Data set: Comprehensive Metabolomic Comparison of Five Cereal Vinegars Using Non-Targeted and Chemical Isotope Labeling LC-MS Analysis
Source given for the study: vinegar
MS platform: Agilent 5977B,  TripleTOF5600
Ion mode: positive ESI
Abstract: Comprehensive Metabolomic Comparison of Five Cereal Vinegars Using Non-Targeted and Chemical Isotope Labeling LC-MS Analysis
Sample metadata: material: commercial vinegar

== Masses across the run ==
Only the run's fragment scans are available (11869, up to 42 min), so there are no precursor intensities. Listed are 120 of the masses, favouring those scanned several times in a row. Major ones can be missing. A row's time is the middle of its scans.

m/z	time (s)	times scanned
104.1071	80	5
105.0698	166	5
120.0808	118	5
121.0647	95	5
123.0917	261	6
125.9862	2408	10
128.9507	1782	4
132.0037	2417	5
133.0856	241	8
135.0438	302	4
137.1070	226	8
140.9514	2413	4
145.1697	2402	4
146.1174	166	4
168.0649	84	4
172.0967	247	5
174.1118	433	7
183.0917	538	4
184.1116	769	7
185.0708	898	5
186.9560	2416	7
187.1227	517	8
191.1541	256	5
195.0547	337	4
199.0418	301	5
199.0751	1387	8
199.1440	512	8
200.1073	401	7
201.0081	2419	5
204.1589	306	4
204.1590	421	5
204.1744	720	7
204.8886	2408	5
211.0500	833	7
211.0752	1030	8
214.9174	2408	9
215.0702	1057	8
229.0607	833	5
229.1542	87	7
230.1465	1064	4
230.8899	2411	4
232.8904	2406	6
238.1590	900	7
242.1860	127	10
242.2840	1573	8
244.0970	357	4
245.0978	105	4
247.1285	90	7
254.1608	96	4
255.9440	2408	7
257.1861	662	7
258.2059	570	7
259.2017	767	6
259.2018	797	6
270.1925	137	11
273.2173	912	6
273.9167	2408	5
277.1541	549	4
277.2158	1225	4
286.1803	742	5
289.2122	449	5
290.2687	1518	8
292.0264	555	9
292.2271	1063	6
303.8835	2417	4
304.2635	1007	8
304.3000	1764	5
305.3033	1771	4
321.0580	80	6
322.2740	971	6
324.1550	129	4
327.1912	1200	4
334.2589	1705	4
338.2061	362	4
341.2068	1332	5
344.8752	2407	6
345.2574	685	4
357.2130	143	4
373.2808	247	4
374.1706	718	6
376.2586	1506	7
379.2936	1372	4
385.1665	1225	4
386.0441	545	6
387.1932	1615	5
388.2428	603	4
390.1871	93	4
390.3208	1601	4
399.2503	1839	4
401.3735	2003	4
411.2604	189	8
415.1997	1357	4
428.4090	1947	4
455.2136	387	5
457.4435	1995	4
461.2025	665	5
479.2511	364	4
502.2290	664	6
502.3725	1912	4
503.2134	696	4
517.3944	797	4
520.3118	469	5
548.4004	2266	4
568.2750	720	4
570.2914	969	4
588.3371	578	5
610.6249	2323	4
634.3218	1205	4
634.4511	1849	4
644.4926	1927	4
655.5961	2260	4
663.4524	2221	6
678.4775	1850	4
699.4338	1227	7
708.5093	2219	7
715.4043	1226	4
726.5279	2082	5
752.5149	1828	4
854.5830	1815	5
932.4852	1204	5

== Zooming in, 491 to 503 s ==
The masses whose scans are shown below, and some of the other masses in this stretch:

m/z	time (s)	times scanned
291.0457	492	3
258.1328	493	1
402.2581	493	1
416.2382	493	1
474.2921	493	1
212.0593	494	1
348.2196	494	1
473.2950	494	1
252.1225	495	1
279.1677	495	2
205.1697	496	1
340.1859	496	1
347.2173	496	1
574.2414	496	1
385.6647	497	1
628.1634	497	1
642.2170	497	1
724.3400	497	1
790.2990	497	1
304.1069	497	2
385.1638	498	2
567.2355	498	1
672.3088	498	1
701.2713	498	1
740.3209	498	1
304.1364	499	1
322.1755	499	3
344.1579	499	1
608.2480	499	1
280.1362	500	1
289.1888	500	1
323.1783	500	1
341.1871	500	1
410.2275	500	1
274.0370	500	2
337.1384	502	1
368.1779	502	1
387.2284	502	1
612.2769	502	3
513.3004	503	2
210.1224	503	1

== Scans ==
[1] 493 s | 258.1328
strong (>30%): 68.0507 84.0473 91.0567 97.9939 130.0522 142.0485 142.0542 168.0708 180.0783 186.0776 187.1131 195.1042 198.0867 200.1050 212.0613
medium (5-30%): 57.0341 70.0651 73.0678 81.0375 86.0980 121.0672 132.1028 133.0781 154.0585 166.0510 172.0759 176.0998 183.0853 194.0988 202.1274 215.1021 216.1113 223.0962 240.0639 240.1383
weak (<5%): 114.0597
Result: Low-mass fragments fit 132.1028 C6H14NO2+, 70.0651 C4H8N+, 68.0507 C4H6N+, 57.0341 C3H5O+.

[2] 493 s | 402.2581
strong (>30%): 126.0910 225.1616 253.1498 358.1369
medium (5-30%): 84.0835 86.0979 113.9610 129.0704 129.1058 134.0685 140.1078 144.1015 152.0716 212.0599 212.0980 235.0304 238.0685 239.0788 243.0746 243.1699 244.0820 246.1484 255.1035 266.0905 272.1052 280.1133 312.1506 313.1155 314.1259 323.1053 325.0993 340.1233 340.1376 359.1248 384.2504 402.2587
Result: Losses from the precursor: H2O to 384.2504. Low-mass fragments fit 152.0716 C8H10NO2+, 140.1078 C8H14NO+, 129.0704 C10H9+.

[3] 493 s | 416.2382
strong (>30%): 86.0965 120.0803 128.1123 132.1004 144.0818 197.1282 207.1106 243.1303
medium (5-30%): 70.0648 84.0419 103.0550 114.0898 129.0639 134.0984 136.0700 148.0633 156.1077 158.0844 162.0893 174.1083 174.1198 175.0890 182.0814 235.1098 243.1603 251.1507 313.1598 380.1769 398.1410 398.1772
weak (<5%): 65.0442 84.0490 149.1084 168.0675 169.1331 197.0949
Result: Low-mass fragments fit 144.0818 C10H10N+, 103.0550 C8H7+, 86.0965 C5H12N+, 70.0648 C4H8N+. Often a marker: 86.0965 (leucine or isoleucine immonium); isomers are possible.

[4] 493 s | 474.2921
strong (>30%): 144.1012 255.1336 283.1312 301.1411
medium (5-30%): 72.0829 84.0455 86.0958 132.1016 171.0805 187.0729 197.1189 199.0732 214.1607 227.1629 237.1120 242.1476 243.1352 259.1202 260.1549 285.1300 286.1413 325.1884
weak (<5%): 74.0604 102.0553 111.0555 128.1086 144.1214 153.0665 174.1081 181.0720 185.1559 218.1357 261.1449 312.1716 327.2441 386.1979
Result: Low-mass fragments fit 86.0958 C5H12N+, 84.0455 C4H6NO+.

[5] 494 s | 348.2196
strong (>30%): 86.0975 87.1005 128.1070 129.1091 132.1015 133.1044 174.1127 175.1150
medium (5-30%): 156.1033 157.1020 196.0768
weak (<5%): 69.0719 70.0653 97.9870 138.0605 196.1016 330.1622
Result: Composition C16H31N2O6+; not identified further. The selected precursor is its M+1 isotope peak. Estimated probability 0.92.

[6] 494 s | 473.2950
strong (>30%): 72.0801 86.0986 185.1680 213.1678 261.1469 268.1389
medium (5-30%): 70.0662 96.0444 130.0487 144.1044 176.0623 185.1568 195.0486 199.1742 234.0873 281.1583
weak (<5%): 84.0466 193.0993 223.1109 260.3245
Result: Low-mass fragments fit 72.0801 C4H10N+, 70.0662 C4H8N+.

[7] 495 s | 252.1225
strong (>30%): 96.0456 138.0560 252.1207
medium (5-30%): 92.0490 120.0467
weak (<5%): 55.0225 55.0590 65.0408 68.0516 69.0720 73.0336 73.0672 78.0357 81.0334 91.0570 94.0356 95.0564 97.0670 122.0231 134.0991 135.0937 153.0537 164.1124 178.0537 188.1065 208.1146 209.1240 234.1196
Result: Composition C13H18NO4+; not identified further. Estimated probability 0.99.
Fragment ions: 92.0490 C6H6N+ loss of C7H12O4 | 96.0456 C5H6NO+ loss of C8H12O3 | 138.0560 C7H8NO2+ loss of C6H10O2 | 252.1207 precursor

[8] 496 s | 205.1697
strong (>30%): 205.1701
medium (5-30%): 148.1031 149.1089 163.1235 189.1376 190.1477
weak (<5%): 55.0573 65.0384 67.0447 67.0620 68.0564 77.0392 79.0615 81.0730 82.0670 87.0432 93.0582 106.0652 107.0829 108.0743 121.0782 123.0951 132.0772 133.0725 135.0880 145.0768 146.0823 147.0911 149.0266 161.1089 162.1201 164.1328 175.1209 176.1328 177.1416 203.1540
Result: Tentative composition C13H21N2+. The call may need more than this one scan.

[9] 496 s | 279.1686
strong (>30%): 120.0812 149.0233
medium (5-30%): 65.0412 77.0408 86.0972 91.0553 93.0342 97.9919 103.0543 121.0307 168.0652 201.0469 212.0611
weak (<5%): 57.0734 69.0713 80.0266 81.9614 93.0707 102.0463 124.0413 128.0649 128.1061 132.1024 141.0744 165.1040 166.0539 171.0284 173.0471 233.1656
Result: Likely formula C15H22N2O3 ([M+H]+, ion C15H23N2O3+). Estimated probability 0.98. Class: Carboxylic acids and derivatives.
Fragment ions: 86.0972 C5H12N+ loss of C10H11NO3 | 91.0553 C7H7+ loss of C8H16N2O3 | 93.0342 C6H5O+ loss of C9H18N2O2 | 103.0543 C8H7+ loss of C7H16N2O3 | 120.0812 C8H10N+ loss of C7H13NO3 | 149.0233 C8H5O3+ loss of C7H18N2 | 168.0652 C8H10NO3+ loss of C7H13N
Chance of each structure for C15H22N2O3 [M+H]+: H-Leu-Phe-OH, CC(C)CC(N)C(=O)NC(Cc1ccccc1)C(=O)O (0.05) | H-Phe-Leu-OH, CC(C)CC(NC(=O)C(N)Cc1ccccc1)C(=O)O (0.05) | something else (0.90)

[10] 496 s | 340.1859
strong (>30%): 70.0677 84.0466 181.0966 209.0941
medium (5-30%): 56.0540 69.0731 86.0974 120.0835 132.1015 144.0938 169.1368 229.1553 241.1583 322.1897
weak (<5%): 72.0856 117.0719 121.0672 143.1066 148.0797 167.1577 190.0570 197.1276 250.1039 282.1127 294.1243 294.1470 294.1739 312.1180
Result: Tentatively CCC(C)C(NC(=O)C1CCC(=O)N1)C(=O)N1CCCC1C(=O)O or a related isomer (C16H25N3O5, [M+H]+). Estimated probability 0.50.
Fragment ions: 86.0974 C5H12N+ | 132.1015 C6H14NO2+ | 181.0966 C9H13N2O2+ loss of C7H13NO3 | 229.1553 C11H21N2O3+ loss of C5H5NO2
Chance of each structure for C16H25N3O5 [M+H]+: CCC(C)C(NC(=O)C1CCC(=O)N1)C(=O)N1CCCC1C(=O)O (0.06) | CC(C)CC(NC(=O)C1CCCN1C(=O)C1CCC(=O)N1)C(=O)O (in silico) (0.03) | CCC(C)C(NC(=O)C1CCCN1C(=O)C1CCC(=O)N1)C(=O)O (in silico) (0.03) | something else (0.88)

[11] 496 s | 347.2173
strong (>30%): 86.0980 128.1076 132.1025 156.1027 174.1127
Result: Composition C16H31N2O6+; not identified further. Estimated probability 1.00. Class: Carboxylic acids and derivatives.
Fragment ions: 128.1076 C7H14NO+ | 132.1025 C6H14NO2+ | 156.1027 C8H14NO2+ loss of C8H17NO4 | 174.1127 C8H16NO3+ loss of C8H15NO3

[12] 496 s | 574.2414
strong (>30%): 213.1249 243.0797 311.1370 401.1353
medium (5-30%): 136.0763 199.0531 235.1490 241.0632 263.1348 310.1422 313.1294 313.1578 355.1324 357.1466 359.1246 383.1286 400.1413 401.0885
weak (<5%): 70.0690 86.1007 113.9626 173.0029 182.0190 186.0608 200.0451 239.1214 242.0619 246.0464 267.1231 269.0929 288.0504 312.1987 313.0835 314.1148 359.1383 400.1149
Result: Formula candidates: C26H41NO11P+ 0.22.

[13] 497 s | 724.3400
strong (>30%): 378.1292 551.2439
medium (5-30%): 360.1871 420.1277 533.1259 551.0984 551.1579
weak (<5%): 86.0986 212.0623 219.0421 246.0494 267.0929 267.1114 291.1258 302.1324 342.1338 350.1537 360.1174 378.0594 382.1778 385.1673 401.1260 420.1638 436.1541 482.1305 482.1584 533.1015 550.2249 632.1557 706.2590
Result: Formula candidates: C32H54NO17+ 0.13.

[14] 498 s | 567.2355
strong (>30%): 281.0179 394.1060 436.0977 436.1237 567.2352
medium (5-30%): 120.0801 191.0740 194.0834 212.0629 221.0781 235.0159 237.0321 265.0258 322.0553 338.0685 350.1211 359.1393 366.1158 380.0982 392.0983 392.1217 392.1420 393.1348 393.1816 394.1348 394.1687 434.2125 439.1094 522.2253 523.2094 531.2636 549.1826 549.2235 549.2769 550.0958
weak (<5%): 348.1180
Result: Formula candidates: C27H39N2O9S+ 0.18. Losses from the precursor: H2O to 549.2235.

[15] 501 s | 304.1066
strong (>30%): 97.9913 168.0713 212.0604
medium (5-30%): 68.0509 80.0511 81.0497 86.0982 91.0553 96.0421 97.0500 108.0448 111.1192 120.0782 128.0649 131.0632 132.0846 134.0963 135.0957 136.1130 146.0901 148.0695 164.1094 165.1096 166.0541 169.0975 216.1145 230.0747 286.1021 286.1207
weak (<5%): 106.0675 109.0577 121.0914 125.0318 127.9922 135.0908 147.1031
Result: Low-mass fragments fit 136.1130 C9H14N+, 134.0963 C9H12N+, 97.0500 C3H5N4+, 91.0553 C7H7+.

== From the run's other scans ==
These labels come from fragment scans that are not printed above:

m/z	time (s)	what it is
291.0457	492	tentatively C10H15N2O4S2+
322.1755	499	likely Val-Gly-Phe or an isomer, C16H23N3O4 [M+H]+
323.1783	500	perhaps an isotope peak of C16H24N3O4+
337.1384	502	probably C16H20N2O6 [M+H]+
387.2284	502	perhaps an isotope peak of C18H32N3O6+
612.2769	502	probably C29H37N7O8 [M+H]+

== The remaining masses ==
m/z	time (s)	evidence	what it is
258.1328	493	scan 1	unlabelled
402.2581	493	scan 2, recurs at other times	unlabelled (perhaps background, or a peak's tail)
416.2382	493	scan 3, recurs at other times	unlabelled (perhaps background, or a peak's tail)
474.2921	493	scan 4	unlabelled
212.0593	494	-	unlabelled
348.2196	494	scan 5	perhaps an isotope peak of C16H31N2O6+
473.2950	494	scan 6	unlabelled
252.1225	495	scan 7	C13H18NO4+
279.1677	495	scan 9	probably C15H22N2O3 [M+H]+
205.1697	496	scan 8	tentatively C13H21N2+
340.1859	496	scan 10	tentatively CCC(C)C(NC(=O)C1CCC(=O)N1)C(=O)N1CCCC1C(=O)O or an isomer, C16H25N3O5 [M+H]+
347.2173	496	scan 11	C16H31N2O6+
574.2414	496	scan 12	unlabelled
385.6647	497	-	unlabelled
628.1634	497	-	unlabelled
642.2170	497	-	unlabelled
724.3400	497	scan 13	unlabelled
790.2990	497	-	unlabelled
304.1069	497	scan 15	unlabelled
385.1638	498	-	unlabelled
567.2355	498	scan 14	unlabelled
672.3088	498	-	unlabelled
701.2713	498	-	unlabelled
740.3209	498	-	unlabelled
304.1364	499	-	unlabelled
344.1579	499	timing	probably [M+Na]+ of the molecule that gives 322.1755 (likely Val-Gly-Phe or an isomer)
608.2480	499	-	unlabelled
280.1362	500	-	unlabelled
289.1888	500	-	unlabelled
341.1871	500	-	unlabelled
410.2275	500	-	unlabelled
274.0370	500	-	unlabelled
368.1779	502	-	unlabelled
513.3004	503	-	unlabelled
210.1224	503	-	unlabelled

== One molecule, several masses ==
- At 499 s, 2 masses probably come from one molecule, likely Val-Gly-Phe or an isomer (C16H23N3O4): 322.1755 [M+H]+ and 344.1579 [M+Na]+.